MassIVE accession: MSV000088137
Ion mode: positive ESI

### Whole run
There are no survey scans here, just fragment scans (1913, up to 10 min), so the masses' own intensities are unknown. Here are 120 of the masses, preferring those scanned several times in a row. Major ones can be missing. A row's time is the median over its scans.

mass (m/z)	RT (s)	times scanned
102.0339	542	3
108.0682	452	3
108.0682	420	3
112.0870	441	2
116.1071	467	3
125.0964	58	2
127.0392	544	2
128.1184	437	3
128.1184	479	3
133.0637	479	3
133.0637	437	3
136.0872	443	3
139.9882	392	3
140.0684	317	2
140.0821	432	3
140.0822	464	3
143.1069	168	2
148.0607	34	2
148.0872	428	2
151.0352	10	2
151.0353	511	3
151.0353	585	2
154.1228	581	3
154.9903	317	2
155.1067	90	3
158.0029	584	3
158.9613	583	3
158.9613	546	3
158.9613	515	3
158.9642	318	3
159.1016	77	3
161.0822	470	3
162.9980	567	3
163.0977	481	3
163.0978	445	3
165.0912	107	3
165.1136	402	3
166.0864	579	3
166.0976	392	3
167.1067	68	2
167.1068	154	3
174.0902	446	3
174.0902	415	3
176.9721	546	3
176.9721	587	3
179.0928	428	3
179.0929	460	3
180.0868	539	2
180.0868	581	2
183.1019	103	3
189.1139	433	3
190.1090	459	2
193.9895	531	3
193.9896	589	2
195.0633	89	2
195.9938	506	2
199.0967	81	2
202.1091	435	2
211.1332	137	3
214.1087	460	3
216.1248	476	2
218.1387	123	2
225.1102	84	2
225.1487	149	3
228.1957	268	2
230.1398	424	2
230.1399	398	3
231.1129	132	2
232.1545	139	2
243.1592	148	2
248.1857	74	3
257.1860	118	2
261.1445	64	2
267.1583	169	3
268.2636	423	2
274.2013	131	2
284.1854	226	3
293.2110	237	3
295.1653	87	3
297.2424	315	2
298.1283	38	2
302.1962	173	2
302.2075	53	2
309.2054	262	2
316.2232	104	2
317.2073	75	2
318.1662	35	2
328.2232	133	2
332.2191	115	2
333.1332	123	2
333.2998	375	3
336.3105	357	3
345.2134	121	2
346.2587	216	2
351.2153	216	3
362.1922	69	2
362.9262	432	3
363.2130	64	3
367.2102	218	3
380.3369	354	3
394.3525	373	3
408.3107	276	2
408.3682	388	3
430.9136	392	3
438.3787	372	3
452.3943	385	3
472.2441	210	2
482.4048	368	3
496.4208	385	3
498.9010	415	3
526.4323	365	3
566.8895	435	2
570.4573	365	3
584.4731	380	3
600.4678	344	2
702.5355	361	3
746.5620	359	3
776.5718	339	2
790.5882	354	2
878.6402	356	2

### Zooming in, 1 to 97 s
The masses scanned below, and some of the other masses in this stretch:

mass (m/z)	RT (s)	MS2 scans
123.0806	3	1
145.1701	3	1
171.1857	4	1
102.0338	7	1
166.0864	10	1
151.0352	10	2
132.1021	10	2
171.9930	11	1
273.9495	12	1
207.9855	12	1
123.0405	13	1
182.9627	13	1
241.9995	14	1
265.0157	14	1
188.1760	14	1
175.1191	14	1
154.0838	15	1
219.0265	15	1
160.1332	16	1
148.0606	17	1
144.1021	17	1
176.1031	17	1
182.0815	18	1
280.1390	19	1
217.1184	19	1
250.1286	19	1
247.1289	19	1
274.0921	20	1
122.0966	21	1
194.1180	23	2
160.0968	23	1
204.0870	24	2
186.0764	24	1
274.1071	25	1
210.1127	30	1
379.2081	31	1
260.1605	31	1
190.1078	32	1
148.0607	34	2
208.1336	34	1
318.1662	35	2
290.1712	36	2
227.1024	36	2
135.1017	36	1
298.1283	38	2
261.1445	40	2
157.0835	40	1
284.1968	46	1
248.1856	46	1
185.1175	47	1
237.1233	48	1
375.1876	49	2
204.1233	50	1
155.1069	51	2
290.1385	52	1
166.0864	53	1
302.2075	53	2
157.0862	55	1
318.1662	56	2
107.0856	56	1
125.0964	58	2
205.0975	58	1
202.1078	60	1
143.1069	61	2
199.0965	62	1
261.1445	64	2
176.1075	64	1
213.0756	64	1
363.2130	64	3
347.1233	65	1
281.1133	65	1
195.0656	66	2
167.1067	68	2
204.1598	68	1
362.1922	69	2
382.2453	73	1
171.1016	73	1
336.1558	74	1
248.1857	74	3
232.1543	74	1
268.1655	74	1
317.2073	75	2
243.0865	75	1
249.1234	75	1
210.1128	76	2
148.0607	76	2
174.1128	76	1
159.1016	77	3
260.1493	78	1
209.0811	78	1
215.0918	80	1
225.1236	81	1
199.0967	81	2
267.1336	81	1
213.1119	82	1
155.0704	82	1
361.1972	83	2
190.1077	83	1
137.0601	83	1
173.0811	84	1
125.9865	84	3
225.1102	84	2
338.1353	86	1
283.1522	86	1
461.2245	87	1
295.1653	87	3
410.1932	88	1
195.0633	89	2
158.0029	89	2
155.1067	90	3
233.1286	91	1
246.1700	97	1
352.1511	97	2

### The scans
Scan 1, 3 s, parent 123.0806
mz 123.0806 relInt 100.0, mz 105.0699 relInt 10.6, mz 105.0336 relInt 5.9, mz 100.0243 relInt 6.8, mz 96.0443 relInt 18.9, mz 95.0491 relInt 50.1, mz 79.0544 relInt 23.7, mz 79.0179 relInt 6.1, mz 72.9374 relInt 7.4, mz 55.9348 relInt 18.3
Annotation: Ion C8H11O+, likely [M+H]+ of C8H10O; structure open. Estimated probability 0.94.
Ranked candidates for C8H10O [M+H]+:
- 4-Ethylphenol, CCc1ccc(O)cc1 12%
- 2-Ethylphenol, CCc1ccccc1O 7%
- 3-Ethylphenol, CCc1cccc(O)c1 6%
- 2-Phenylethanol, OCCc1ccccc1 3%
- 1-Phenylethanol, CC(O)c1ccccc1 3%
- something else 69%
Peaks:
- 123.0806 precursor
- 105.0699 C8H9+ loss of H2O
- 95.0491 C6H7O+ loss of C2H4
- 79.0544 C6H7+ loss of C2H4O
- 79.0179 C5H3O+ loss of C3H8

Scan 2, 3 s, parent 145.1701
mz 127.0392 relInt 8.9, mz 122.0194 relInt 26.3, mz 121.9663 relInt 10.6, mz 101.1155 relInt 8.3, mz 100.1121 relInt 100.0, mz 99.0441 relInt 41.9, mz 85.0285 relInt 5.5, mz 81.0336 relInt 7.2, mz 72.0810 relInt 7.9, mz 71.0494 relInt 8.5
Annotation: Ion C8H21N2+, likely [M+H]+ of C8H20N2; structure open. Estimated probability 0.95.
Peaks:
- 100.1121 C6H14N+ loss of C2H7N
- 72.0810 C4H10N+ loss of C4H11N

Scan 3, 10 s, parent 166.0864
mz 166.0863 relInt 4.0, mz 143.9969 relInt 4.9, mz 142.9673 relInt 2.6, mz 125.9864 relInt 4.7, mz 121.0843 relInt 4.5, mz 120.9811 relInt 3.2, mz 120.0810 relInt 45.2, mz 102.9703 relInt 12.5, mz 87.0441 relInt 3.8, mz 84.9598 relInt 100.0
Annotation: Composition C9H12NO2+; not identified further. Some main peaks are unassigned, so the spectrum may be mixed.

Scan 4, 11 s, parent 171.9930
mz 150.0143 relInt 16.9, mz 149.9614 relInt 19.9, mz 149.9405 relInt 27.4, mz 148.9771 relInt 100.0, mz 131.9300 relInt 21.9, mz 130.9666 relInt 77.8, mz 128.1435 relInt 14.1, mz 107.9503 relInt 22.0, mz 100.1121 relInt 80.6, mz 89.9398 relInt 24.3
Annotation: Likely inorganic or metal-containing ion. Estimated probability 0.80.

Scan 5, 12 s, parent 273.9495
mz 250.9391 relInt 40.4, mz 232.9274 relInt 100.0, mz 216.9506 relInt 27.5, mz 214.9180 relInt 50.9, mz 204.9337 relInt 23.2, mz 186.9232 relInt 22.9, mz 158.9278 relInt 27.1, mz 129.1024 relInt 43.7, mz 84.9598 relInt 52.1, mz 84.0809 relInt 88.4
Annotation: Likely inorganic or metal-containing ion. A better scan would help confirm this. Estimated probability 0.78.

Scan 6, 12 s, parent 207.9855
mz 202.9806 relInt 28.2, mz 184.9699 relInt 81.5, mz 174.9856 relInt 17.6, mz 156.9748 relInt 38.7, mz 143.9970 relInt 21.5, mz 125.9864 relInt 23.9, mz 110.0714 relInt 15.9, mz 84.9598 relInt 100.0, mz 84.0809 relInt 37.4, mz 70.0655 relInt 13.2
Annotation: Probably not a sample metabolite as such: calcium adduct ion, CaC6H6N3OS+. Estimated probability 0.62.

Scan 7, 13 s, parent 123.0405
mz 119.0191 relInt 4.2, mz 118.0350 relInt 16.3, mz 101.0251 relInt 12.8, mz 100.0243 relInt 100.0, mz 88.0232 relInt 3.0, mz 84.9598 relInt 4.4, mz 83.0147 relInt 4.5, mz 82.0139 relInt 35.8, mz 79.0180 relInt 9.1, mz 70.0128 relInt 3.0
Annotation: Probably not a sample metabolite as such: magnesium adduct ion, MgC4H7N2O+. Estimated probability 0.60.

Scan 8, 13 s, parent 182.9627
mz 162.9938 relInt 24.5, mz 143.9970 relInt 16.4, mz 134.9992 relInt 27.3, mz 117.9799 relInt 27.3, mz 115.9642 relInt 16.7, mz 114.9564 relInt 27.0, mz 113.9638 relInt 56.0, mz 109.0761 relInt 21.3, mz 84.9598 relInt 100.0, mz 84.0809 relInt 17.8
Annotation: Likely inorganic or metal-containing ion. A better scan would help confirm this. Estimated probability 0.76.

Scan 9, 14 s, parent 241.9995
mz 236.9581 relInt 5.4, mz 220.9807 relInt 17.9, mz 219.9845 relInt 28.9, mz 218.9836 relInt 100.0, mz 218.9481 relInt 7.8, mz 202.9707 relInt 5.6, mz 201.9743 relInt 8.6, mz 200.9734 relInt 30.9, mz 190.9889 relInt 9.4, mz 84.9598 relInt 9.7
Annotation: Likely inorganic or metal-containing ion. Estimated probability 0.80.

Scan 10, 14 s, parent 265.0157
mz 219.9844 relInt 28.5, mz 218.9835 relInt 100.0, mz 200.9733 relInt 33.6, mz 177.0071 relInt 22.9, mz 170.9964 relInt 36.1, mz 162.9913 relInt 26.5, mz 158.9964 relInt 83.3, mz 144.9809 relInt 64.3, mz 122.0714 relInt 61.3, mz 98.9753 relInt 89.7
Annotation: Likely metal adduct ion. Estimated probability 0.56.

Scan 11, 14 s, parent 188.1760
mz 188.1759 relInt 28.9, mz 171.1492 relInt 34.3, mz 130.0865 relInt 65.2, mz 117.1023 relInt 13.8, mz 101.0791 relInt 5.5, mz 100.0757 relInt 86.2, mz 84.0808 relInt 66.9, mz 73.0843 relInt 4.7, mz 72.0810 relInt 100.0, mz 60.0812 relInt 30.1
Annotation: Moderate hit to N1-Acetylspermidine, CC(=O)NCCCNCCCCN; C9H21N3O as [M+H]+. The formula is firmer than the structure.
Peaks:
- 188.1759 precursor
- 171.1492 C9H19N2O+ loss of NH3
- 117.1023 C5H13N2O+ loss of C4H9N
- 100.0757 C5H10NO+ loss of C4H12N2
- 84.0808 C5H10N+ loss of C4H12N2O
- 72.0810 C4H10N+ loss of C5H12N2O
- 60.0812 C3H10N+ loss of C6H12N2O

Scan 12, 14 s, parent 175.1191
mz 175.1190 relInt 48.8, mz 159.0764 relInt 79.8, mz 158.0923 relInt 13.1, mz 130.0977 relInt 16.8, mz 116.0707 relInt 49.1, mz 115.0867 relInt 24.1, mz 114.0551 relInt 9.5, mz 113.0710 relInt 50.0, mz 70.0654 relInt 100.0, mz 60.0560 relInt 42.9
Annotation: C6H14N4O2, seen as [M+H]+; assigned to Arginine, NC(N)=NCCCC(N)C(=O)O. Estimated probability 0.92. Class: Carboxylic acids and derivatives.
Ranked candidates for C6H14N4O2 [M+H]+:
- Arginine, NC(N)=NCCCC(N)C(=O)O 92%
- something else 8%
Peaks:
- 175.1190 precursor
- 158.0923 C6H12N3O2+ loss of NH3
- 130.0977 C5H12N3O+ loss of CH3NO
- 116.0707 C5H10NO2+ (*CCCC(N)C(=O)O)
- 115.0867 C5H11N2O+ loss of CH4N2O
- 114.0551 C5H8NO2+ loss of CH7N3
- 113.0710 C5H9N2O+ loss of CH6N2O
- 70.0654 C4H8N+ loss of C2H7N3O2

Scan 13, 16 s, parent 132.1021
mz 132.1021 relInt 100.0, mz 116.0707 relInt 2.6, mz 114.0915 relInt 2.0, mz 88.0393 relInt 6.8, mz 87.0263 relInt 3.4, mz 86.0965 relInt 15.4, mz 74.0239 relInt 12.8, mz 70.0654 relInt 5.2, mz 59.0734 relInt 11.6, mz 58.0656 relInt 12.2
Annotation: Composition C6H14NO2+; not identified further. Estimated probability 1.00.
Peaks:
- 132.1021 precursor
- 116.0707 C5H10NO2+ loss of CH4
- 114.0915 C6H12NO+ loss of H2O
- 88.0393 C3H6NO2+ loss of C3H8
- 86.0965 C5H12N+ loss of CH2O2
- 74.0239 C2H4NO2+ loss of C4H10
- 70.0654 C4H8N+ loss of C2H6O2
- 58.0656 C3H8N+ loss of C3H6O2

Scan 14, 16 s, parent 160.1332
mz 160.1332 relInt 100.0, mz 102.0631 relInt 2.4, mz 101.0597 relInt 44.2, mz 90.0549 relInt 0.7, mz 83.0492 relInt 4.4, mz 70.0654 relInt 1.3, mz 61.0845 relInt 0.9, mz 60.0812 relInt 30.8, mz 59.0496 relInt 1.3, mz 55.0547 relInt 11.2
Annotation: Composition C8H18NO2+; not identified further. Estimated probability 1.00.
Peaks:
- 160.1332 precursor
- 101.0597 C5H9O2+ loss of C3H9N
- 83.0492 C5H7O+
- 60.0812 C3H10N+ loss of C5H8O2
- 55.0547 C4H7+ loss of C4H11NO2

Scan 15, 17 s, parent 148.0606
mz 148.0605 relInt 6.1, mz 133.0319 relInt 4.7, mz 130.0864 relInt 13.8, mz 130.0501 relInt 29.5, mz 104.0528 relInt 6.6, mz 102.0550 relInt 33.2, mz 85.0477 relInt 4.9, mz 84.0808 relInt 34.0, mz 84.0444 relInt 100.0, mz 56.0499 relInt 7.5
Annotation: [M+H]+ of C5H9NO4. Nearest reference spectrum glutamic acid, NC(CCC(=O)O)C(=O)O; the fit is partial, so an isomer is as likely.
Peaks:
- 148.0605 precursor
- 130.0501 C5H8NO3+ loss of H2O
- 102.0550 C4H8NO2+ loss of CH2O2
- 84.0444 C4H6NO+ loss of CH2O2 + H2O
- 56.0499 C3H6N+ loss of C2H4O4

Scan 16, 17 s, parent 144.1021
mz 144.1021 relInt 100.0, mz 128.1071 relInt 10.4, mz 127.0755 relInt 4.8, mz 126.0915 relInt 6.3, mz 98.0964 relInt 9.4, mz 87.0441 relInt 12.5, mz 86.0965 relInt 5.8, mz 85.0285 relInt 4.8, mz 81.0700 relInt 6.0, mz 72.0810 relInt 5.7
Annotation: Composition C7H14NO2+; not identified further. May be an in-source fragment. Estimated probability 1.00.
Peaks:
- 144.1021 precursor
- 127.0755 C7H11O2+ loss of NH3
- 126.0915 C7H12NO+ loss of H2O
- 98.0964 C6H12N+ loss of CH2O2
- 87.0441 C4H7O2+ loss of C3H7N
- 86.0965 C5H12N+ loss of C2H2O2
- 85.0285 C4H5O2+ loss of C3H9N
- 81.0700 C6H9+ loss of CH5NO2
- 72.0810 C4H10N+ loss of C3H4O2

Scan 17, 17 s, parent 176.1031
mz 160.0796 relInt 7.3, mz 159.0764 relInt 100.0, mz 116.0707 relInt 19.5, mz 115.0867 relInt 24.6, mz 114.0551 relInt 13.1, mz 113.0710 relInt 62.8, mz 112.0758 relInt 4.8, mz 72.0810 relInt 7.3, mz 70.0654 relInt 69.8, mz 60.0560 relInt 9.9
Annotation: Citrulline, C6H13N3O3, [M+H]+, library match (level 2). SMILES NC(=O)NCCCC(N)C(=O)O.
Peaks:
- 159.0764 C6H11N2O3+ loss of NH3
- 116.0707 C5H10NO2+ (*CCCC(N)C(=O)O)
- 115.0867 C5H11N2O+ loss of CH3NO2
- 114.0551 C5H8NO2+ loss of CH6N2O
- 113.0710 C5H9N2O+ loss of CH5NO2
- 70.0654 C4H8N+ loss of C2H6N2O3

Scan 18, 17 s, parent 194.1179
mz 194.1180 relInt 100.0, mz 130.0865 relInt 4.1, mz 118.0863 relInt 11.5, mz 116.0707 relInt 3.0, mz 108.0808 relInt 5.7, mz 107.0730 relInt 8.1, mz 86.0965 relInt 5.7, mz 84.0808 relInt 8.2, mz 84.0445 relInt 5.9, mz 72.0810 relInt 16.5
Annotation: Ion C11H16NO2+, likely [M+H]+ of C11H15NO2; structure open. Estimated probability 0.74.
Peaks:
- 194.1180 precursor
- 130.0865 C6H12NO2+ loss of C5H4
- 118.0863 C5H12NO2+ loss of C6H4
- 116.0707 C5H10NO2+ loss of C6H6
- 108.0808 C7H10N+ loss of C4H6O2
- 107.0730 C7H9N+•
- 86.0965 C5H12N+ loss of C6H4O2
- 84.0808 C5H10N+ loss of C6H6O2
- 84.0445 C4H6NO+ loss of C7H10O
- 72.0810 C4H10N+ loss of C7H6O2

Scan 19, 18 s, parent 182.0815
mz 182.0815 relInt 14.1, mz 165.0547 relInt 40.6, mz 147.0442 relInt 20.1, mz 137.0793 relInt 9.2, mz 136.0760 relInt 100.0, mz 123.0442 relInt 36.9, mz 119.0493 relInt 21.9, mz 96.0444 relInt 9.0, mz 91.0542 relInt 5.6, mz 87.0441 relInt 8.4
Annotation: Tyrosine, C9H11NO3, [M+H]+, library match (level 2). SMILES NC(Cc1ccc(O)cc1)C(=O)O.
Peaks:
- 182.0815 precursor
- 165.0547 C9H9O3+ loss of NH3
- 147.0442 C9H7O2+ loss of H2O + NH3
- 136.0760 C8H10NO+ loss of CH2O2
- 123.0442 C7H7O2+ loss of C2H5NO
- 119.0493 C8H7O+ loss of CH5NO2
- 91.0542 C7H7+ loss of C2H5NO3

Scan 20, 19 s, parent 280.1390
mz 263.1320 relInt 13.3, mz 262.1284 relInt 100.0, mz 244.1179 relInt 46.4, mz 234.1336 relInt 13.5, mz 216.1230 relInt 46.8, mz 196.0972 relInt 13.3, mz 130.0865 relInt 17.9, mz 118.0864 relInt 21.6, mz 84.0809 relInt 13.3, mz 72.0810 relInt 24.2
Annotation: Ion C11H22NO7+, likely [M+H]+ of C11H21NO7; structure open. Estimated probability 0.91.
Ranked candidates for C11H21NO7 [M+H]+:
- N-(1-deoxy-fructopyranos-1-yl)-valine betaine, CC(C)C(NCC1(O)OCC(O)C(O)C1O)C(=O)O 16%
- N-(1-Deoxy-1-fructosyl)valine, CC(C)C(NCC1(O)OC(CO)C(O)C1O)C(=O)O 13%
- CC(C)C(NCC(=O)C(O)C(O)C(O)CO)C(=O)O 11%
- something else 60%
Peaks:
- 262.1284 C11H20NO6+ loss of H2O
- 244.1179 C11H18NO5+ loss of 2 H2O
- 234.1336 C10H20NO5+ loss of CH2O2
- 216.1230 C10H18NO4+ loss of CH2O2 + H2O
- 196.0972 C10H14NO3+
- 130.0865 C6H12NO2+ loss of C5H10O5
- 118.0864 C5H12NO2+ loss of C6H10O5
- 84.0809 C5H10N+ loss of C6H12O7
- 72.0810 C4H10N+

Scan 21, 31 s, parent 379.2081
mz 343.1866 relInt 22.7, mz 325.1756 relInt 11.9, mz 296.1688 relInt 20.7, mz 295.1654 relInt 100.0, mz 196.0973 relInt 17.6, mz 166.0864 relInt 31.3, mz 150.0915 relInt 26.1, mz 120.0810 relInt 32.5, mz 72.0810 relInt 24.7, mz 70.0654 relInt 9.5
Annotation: Ion C16H31N2O8+, likely [M+H]+ of C16H30N2O8; structure open. Estimated probability 0.95. Class: Carboxylic acids and derivatives.
Ranked candidates for C16H30N2O8 [M+H]+:
- CC(C)C(NC(=O)C(NCC(=O)C(O)C(O)C(O)CO)C(C)C)C(=O)O (in silico) 12%
- CC(C)C(NC(=O)C(NCC1(O)OC(CO)C(O)C1O)C(C)C)C(=O)O (in silico) 4%
- something else 84%
Peaks:
- 343.1866 C16H27N2O6+ loss of 2 H2O
- 325.1756 C16H25N2O5+ loss of 3 H2O
- 295.1654 C15H23N2O4+
- 196.0973 C10H14NO3+
- 166.0864 C9H12NO2+
- 150.0915 C9H12NO+
- 120.0810 C8H10N+
- 72.0810 C4H10N+
- 70.0654 C4H8N+

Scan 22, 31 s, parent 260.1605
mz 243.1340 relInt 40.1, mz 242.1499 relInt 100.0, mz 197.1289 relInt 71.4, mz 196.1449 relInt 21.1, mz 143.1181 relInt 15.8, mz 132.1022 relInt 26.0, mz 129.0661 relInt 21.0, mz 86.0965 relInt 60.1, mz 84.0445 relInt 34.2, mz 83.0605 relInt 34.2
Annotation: Ion C11H22N3O4+, likely [M+H]+ of C11H21N3O4; structure open. Estimated probability 1.00.
Ranked candidates for C11H21N3O4 [M+H]+:
- Gln-Ile, CCC(C)C(NC(=O)C(N)CCC(N)=O)C(=O)O 10%
- Gln-Leu, CC(C)CC(NC(=O)C(N)CCC(N)=O)C(=O)O 6%
- something else 84%
Peaks:
- 243.1340 C11H19N2O4+ loss of NH3
- 242.1499 C11H20N3O3+ loss of H2O
- 197.1289 C10H17N2O2+ loss of CH5NO2
- 196.1449 C10H18N3O+ loss of CH2O2 + H2O
- 143.1181 C7H15N2O+ loss of C4H7NO3
- 132.1022 C6H14NO2+ loss of C5H8N2O2
- 129.0661 C5H9N2O2+ loss of C6H13NO2
- 86.0965 C5H12N+ loss of C6H10N2O4
- 84.0445 C4H6NO+ loss of C7H16N2O3
- 83.0605 C4H7N2+ loss of C7H15NO4

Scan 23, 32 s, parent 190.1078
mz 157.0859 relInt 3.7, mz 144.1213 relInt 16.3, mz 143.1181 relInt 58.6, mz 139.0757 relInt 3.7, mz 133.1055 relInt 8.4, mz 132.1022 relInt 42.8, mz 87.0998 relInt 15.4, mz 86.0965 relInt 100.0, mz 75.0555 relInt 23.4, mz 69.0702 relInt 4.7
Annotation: Composition C8H16NO4+; not identified further. Estimated probability 1.00. Class: Carboxylic acids and derivatives.
Peaks:
- 132.1022 C6H14NO2+ loss of C2H2O2
- 86.0965 C5H12N+ loss of C3H4O4
- 69.0702 C5H9+ loss of C3H7NO4

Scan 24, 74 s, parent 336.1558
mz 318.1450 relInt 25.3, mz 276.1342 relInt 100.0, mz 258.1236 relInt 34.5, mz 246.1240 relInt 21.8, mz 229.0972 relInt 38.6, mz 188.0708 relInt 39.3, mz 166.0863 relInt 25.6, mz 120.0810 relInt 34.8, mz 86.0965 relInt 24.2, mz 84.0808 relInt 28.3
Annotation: C16H22N3O5+ fits the precursor's mass; [M+H]+ of C16H21N3O5. Structure not assigned.
Peaks:
- 318.1450 C16H20N3O4+ loss of H2O
- 276.1342 C14H18N3O3+ loss of C2H4O2
- 258.1236 C14H16N3O2+ loss of C2H6O3
- 246.1240 C13H16N3O2+ loss of C3H6O3
- 229.0972 C13H13N2O2+ loss of C3H9NO3
- 188.0708 C11H10NO2+ loss of C5H12N2O3
- 166.0863 C9H12NO2+ loss of C7H10N2O3
- 120.0810 C8H10N+
- 86.0965 C5H12N+
- 84.0808 C5H10N+

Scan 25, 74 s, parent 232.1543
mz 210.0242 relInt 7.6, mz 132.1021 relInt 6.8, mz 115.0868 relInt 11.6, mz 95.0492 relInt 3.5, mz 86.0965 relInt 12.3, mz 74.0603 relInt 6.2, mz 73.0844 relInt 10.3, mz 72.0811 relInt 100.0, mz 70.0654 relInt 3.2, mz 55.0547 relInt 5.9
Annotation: Composition C11H22NO4+; not identified further. Estimated probability 1.00.
Peaks:
- 132.1021 C6H14NO2+ loss of C5H8O2
- 86.0965 C5H12N+ loss of C6H10O4
- 74.0603 C3H8NO+ loss of C8H14O3
- 72.0811 C4H10N+ loss of C7H12O4
- 55.0547 C4H7+ loss of C7H15NO4

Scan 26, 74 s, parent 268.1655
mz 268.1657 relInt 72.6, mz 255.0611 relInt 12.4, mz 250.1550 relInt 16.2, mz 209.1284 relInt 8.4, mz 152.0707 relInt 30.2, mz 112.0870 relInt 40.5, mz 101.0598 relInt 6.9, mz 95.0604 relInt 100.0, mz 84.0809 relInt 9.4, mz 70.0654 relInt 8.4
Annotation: Ion C13H22N3O3+, likely [M+H]+ of C13H21N3O3; structure open. Estimated probability 0.83.
Ranked candidates for C13H21N3O3 [M+H]+:
- O=C(O)CCCCCCC(=O)NCCc1cnc[nH]1 (in silico) 16%
- something else 84%
Peaks:
- 268.1657 precursor
- 250.1550 C13H20N3O2+ loss of H2O
- 209.1284 C11H17N2O2+ loss of C2H5NO
- 152.0707 C8H10NO2+ loss of C5H12N2O
- 112.0870 C5H10N3+ loss of C8H12O3
- 101.0598 C5H9O2+ loss of C8H13N3O
- 95.0604 C5H7N2+ loss of C8H15NO3
- 84.0809 C5H10N+ loss of C8H12N2O3
- 70.0654 C4H8N+ loss of C9H14N2O3

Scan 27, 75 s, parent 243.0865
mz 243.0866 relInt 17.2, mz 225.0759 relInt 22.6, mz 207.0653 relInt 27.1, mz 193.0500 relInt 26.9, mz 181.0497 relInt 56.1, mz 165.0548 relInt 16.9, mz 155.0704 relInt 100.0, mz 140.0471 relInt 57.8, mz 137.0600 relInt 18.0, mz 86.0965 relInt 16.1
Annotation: Formula C11H14O6 ([M+H]+), rings plus double bonds: 5. No structure assigned.
Peaks:
- 243.0866 precursor
- 225.0759 C11H13O5+ loss of H2O
- 207.0653 C11H11O4+ loss of 2 H2O
- 193.0500 C10H9O4+
- 181.0497 C9H9O4+ loss of C2H6O2
- 165.0548 C9H9O3+ loss of C2H6O3
- 155.0704 C8H11O3+ loss of C3H4O3
- 140.0471 C7H8O3+•
- 137.0600 C8H9O2+ loss of C3H6O4

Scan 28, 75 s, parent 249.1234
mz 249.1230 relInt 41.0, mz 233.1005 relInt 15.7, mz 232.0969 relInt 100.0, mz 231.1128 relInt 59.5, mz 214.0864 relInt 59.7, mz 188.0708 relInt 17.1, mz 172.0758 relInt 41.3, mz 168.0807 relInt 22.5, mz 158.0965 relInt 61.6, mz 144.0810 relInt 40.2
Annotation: Composition C13H17N2O3+; not identified further. Estimated probability 1.00.
Peaks:
- 249.1230 precursor
- 232.0969 C13H14NO3+ loss of NH3
- 231.1128 C13H15N2O2+ loss of H2O
- 214.0864 C13H12NO2+ loss of H2O + NH3
- 188.0708 C11H10NO2+ loss of C2H7NO
- 172.0758 C11H10NO+ loss of C2H7NO2
- 168.0807 C12H10N+
- 158.0965 C11H12N+ loss of C2H5NO3
- 144.0810 C10H10N+ loss of C3H7NO3

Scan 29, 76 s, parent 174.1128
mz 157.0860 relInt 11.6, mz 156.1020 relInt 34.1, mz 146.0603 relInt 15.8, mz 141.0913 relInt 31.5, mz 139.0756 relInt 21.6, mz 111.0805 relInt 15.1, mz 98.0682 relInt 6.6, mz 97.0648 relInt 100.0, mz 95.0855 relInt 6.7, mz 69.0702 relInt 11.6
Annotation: Composition C8H16NO3+; not identified further. Estimated probability 1.00.
Peaks:
- 157.0860 C8H13O3+ loss of NH3
- 156.1020 C8H14NO2+ loss of H2O
- 139.0756 C8H11O2+ loss of H2O + NH3
- 111.0805 C7H11O+ loss of CH5NO2
- 97.0648 C6H9O+ loss of C2H7NO2
- 95.0855 C7H11+ loss of CH5NO3
- 69.0702 C5H9+ loss of C3H7NO3

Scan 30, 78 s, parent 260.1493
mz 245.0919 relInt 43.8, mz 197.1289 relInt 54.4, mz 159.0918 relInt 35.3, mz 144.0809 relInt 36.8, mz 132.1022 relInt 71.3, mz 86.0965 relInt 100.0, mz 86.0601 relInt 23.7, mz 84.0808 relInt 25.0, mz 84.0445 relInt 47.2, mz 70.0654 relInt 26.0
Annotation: Ion C12H22NO5+, likely [M+H]+ of C12H21NO5; structure open. Estimated probability 0.95.
Peaks:
- 144.0809 C10H10N+
- 132.1022 C6H14NO2+ loss of C6H8O3
- 86.0965 C5H12N+ loss of C7H10O5
- 86.0601 C4H8NO+ loss of C8H14O4
- 84.0808 C5H10N+ loss of C7H12O5
- 84.0445 C4H6NO+ loss of C8H16O4
- 70.0654 C4H8N+ loss of C8H14O5

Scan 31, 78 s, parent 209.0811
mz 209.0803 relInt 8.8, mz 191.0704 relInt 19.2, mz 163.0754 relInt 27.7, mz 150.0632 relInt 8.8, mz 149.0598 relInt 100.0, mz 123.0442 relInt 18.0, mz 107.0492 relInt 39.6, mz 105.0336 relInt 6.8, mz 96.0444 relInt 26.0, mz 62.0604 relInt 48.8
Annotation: Ion C11H13O4+, likely [M+H]+ of C11H12O4; structure open. Estimated probability 0.92.
Peaks:
- 209.0803 precursor
- 191.0704 C11H11O3+ loss of H2O
- 163.0754 C10H11O2+ loss of CH2O2
- 149.0598 C9H9O2+ loss of C2H4O2
- 123.0442 C7H7O2+ loss of C4H6O2
- 107.0492 C7H7O+ loss of C4H6O3
- 105.0336 C7H5O+ loss of C4H8O3

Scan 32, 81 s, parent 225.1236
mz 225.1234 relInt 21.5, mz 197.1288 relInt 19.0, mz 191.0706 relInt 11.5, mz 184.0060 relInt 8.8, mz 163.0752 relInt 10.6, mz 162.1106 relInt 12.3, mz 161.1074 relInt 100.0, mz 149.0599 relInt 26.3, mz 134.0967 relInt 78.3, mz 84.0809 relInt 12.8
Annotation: Composition C11H17N2O3+; not identified further. Estimated probability 0.97. Class: Carboxylic acids and derivatives.
Peaks:
- 225.1234 precursor
- 197.1288 C10H17N2O2+ loss of CO
- 163.0752 C10H11O2+ loss of CH6N2O
- 161.1074 C10H13N2+ loss of CH2O2 + H2O
- 149.0599 C9H9O2+ loss of C2H8N2O
- 134.0967 C9H12N+ loss of C2H5NO3
- 84.0809 C5H10N+ loss of C6H7NO3

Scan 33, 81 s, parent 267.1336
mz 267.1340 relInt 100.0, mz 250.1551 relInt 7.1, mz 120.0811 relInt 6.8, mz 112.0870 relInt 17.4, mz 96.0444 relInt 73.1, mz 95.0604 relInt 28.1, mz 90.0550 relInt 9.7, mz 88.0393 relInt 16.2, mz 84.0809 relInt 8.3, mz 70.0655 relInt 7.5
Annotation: Ion formula probably C13H19N2O4+. Estimated probability 0.83.
Ranked candidates for C13H18N2O4 [M+H]+:
- 2-(4-aminobutanoylamino)-3-(4-hydroxyphenyl)propanoic acid, NCCCC(=O)NC(Cc1ccc(O)cc1)C(=O)O 13%
- something else 87%
Peaks:
- 267.1340 precursor
- 120.0811 C8H10N+ loss of C5H9NO4
- 96.0444 C5H6NO+ loss of C8H13NO3
- 95.0604 C5H7N2+ loss of C8H12O4
- 90.0550 C3H8NO2+ loss of C10H11NO2
- 88.0393 C3H6NO2+ loss of C10H13NO2
- 84.0809 C5H10N+ loss of C8H9NO4
- 70.0655 C4H8N+ loss of C9H11NO4

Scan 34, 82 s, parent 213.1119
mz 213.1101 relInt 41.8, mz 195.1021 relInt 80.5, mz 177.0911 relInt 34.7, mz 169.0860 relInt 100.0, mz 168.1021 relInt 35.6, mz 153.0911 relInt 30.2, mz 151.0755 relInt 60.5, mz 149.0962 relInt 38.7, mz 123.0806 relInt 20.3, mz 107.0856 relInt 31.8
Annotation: Formula only (level 4): ion C11H17O4+; adduct uncertain.
Peaks:
- 213.1101 precursor
- 195.1021 C11H15O3+ loss of H2O
- 177.0911 C11H13O2+ loss of 2 H2O
- 169.0860 C9H13O3+ loss of C2H4O
- 153.0911 C9H13O2+ loss of C2H4O2
- 151.0755 C9H11O2+ loss of C2H6O2
- 149.0962 C10H13O+ loss of CH2O2 + H2O
- 123.0806 C8H11O+ loss of C3H6O3
- 107.0856 C8H11+ loss of C3H6O4

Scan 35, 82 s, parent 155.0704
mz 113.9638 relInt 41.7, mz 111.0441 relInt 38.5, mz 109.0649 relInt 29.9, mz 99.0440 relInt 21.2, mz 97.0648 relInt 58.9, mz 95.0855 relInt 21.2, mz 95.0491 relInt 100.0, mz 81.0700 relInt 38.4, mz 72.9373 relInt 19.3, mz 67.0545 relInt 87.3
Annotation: Composition C8H11O3+; not identified further. Estimated probability 1.00.
Peaks:
- 111.0441 C6H7O2+ loss of C2H4O
- 109.0649 C7H9O+ loss of CH2O2
- 99.0440 C5H7O2+ loss of C3H4O
- 97.0648 C6H9O+ loss of C2H2O2
- 95.0491 C6H7O+ loss of C2H4O2
- 81.0700 C6H9+ loss of C2H2O3
- 67.0545 C5H7+ loss of C3H4O3

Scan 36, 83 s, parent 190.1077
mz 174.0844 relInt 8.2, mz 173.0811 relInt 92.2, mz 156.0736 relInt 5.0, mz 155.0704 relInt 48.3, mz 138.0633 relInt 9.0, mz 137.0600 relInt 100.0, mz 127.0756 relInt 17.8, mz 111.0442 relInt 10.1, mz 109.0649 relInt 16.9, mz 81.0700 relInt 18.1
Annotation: Ion C8H16NO4+, likely [M+NH4]+ of C8H12O4; structure open. Estimated probability 0.96.
Peaks:
- 173.0811 C8H13O4+ loss of NH3
- 155.0704 C8H11O3+ loss of H2O + NH3
- 137.0600 C8H9O2+ loss of 2 H2O + NH3
- 127.0756 C7H11O2+ loss of CH5NO2
- 111.0442 C6H7O2+
- 109.0649 C7H9O+
- 81.0700 C6H9+ loss of C2H7NO4

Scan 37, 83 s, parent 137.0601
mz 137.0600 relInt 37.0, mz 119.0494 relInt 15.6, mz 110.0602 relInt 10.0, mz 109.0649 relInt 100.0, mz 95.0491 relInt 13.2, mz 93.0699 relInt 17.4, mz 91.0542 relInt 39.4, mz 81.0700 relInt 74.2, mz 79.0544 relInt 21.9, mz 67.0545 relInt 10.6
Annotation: Comes out with scan 36, and together they fit one molecule, C8H12O4, as [M+NH4]+ there and [M+H-2H2O]+ here. That would make the ion C8H9O2+.
Peaks:
- 137.0600 precursor
- 119.0494 C8H7O+ loss of H2O
- 109.0649 C7H9O+ loss of CO
- 95.0491 C6H7O+ loss of C2H2O
- 93.0699 C7H9+ loss of CO2
- 91.0542 C7H7+ loss of CH2O2
- 81.0700 C6H9+ loss of C2O2
- 79.0544 C6H7+ loss of C2H2O2
- 67.0545 C5H7+ loss of C3H2O2

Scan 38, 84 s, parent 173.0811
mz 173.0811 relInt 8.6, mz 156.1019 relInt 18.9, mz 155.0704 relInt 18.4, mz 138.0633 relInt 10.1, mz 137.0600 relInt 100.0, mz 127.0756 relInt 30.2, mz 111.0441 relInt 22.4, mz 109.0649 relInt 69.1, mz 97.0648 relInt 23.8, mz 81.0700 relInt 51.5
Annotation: Comes out with scan 36, and together they fit one molecule, C8H12O4, as [M+NH4]+ there and [M+H]+ here. That would make the ion C8H13O4+.
Peaks:
- 173.0811 precursor
- 155.0704 C8H11O3+ loss of H2O
- 137.0600 C8H9O2+ loss of 2 H2O
- 127.0756 C7H11O2+ loss of CH2O2
- 111.0441 C6H7O2+ loss of C2H6O2
- 109.0649 C7H9O+ loss of CH2O2 + H2O
- 97.0648 C6H9O+ loss of C2H4O3
- 81.0700 C6H9+ loss of C2H4O4

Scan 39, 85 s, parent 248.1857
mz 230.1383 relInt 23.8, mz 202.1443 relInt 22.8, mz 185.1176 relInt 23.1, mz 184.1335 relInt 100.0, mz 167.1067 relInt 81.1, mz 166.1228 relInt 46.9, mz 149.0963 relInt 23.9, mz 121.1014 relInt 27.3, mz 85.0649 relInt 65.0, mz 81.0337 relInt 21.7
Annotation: Composition C12H26NO4+; not identified further. Estimated probability 0.99.
Peaks:
- 202.1443 C10H20NO3+ loss of C2H6O
- 185.1176 C10H17O3+
- 184.1335 C10H18NO2+
- 167.1067 C10H15O2+
- 166.1228 C10H16NO+
- 149.0963 C10H13O+
- 121.1014 C9H13+
- 85.0649 C5H9O+ loss of C7H17NO3
- 81.0337 C5H5O+

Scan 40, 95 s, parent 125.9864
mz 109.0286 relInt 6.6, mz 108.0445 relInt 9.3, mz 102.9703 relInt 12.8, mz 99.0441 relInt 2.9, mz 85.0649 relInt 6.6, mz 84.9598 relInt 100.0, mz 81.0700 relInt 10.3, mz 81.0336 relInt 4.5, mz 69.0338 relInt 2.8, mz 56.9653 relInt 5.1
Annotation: Probably not a sample metabolite as such: calcium adduct ion, CaC3H4NO2+. Estimated probability 0.65.

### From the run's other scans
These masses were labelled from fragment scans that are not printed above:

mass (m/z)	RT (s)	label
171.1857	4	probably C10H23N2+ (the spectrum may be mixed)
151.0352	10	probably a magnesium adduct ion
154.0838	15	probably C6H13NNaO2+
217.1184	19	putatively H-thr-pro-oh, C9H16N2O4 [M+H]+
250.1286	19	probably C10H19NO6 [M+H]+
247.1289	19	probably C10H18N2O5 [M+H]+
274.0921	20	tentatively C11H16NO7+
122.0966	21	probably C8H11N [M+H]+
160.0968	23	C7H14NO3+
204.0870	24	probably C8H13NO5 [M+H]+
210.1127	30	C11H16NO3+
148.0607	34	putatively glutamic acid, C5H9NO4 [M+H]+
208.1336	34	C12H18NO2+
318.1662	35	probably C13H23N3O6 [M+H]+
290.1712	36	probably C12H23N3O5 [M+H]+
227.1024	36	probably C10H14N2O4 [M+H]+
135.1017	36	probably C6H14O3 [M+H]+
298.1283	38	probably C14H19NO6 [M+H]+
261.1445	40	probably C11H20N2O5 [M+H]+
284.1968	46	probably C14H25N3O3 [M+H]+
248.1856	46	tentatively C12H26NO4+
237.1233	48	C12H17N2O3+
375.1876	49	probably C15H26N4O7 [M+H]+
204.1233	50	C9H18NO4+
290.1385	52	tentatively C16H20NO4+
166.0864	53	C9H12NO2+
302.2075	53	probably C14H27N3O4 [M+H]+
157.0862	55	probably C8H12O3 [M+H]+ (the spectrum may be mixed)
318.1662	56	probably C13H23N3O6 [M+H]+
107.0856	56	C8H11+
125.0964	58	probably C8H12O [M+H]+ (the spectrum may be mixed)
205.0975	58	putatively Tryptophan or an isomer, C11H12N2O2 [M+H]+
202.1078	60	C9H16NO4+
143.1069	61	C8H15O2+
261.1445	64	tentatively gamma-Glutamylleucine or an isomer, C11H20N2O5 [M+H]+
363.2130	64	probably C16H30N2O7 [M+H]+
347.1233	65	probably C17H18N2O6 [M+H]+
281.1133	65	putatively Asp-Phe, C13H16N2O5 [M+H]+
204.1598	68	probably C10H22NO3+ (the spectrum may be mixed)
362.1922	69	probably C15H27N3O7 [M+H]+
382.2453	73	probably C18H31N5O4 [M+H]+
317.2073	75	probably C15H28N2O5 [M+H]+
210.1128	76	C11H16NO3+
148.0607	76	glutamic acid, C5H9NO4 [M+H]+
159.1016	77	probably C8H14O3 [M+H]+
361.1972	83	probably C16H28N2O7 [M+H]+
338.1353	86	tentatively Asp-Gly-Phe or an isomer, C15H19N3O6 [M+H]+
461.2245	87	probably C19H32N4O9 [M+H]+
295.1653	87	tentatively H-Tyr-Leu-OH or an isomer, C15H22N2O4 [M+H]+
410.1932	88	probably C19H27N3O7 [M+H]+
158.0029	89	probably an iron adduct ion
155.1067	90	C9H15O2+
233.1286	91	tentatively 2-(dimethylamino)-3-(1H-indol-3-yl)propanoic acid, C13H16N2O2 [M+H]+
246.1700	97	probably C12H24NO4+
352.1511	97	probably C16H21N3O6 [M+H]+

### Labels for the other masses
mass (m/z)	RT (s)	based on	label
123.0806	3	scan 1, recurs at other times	probably C8H10O [M+H]+ (perhaps background, or a peak's tail)
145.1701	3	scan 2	probably C8H20N2 [M+H]+
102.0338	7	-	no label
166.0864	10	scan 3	probably C9H12NO2+ (the spectrum may be mixed)
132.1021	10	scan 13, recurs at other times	C6H14NO2+ (perhaps background, or a peak's tail)
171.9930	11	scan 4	probably an inorganic or metal-containing ion
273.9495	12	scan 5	probably an inorganic or metal-containing ion
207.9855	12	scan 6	probably a calcium adduct ion
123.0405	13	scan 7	probably a magnesium adduct ion
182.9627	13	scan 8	probably an inorganic or metal-containing ion
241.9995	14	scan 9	probably an inorganic or metal-containing ion
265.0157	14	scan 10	probably a metal adduct ion
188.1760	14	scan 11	tentatively N1-Acetylspermidine or an isomer, C9H21N3O [M+H]+
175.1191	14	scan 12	Arginine, C6H14N4O2 [M+H]+
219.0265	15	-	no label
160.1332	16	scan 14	C8H18NO2+
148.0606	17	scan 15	tentatively glutamic acid or an isomer, C5H9NO4 [M+H]+
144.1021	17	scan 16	C7H14NO2+
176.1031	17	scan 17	putatively Citrulline, C6H13N3O3 [M+H]+
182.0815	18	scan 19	putatively Tyrosine, C9H11NO3 [M+H]+
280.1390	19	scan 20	probably C11H21NO7 [M+H]+
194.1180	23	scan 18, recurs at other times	probably C11H15NO2 [M+H]+ (perhaps background, or a peak's tail)
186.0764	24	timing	probably [M+H-H2O]+ of the molecule that gives 204.0870 (C8H13NO5)
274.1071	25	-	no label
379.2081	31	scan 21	probably C16H30N2O8 [M+H]+
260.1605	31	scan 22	probably C11H21N3O4 [M+H]+
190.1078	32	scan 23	C8H16NO4+
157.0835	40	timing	probably [M+Na]+ of the molecule that gives 135.1017 (C6H14O3)
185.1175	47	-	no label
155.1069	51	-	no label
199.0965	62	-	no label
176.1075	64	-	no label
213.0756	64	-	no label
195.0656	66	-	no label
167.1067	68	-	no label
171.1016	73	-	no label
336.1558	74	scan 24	probably C16H21N3O5 [M+H]+
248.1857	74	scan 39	C12H26NO4+
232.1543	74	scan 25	C11H22NO4+
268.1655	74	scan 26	probably C13H21N3O3 [M+H]+
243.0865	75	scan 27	probably C11H14O6 [M+H]+
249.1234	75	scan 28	C13H17N2O3+
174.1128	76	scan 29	C8H16NO3+
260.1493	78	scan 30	probably C12H21NO5 [M+H]+
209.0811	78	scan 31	probably C11H12O4 [M+H]+
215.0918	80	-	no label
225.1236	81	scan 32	C11H17N2O3+
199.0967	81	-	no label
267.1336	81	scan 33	tentatively C13H19N2O4+
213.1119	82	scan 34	C11H17O4+
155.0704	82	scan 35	C8H11O3+
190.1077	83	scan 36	probably C8H12O4 [M+NH4]+
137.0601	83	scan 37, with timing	probably [M+H-2H2O]+ of the molecule that gives 190.1077 (C8H12O4)
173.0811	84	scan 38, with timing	probably [M+H]+ of the molecule that gives 190.1077 (C8H12O4)
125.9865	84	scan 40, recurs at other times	probably a calcium adduct ion (perhaps background, or a peak's tail)
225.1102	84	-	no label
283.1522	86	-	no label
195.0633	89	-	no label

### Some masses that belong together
- At 24 s, 2 masses probably come from one molecule, C8H13NO5: 204.0870 [M+H]+ and 186.0764 [M+H-H2O]+.
- At 36 s, 2 masses probably come from one molecule, C6H14O3: 135.1017 [M+H]+ and 157.0835 [M+Na]+.
- At 83 s, 3 masses probably come from one molecule, C8H12O4: 190.1077 [M+NH4]+, 173.0811 [M+H]+ and 137.0601 [M+H-2H2O]+.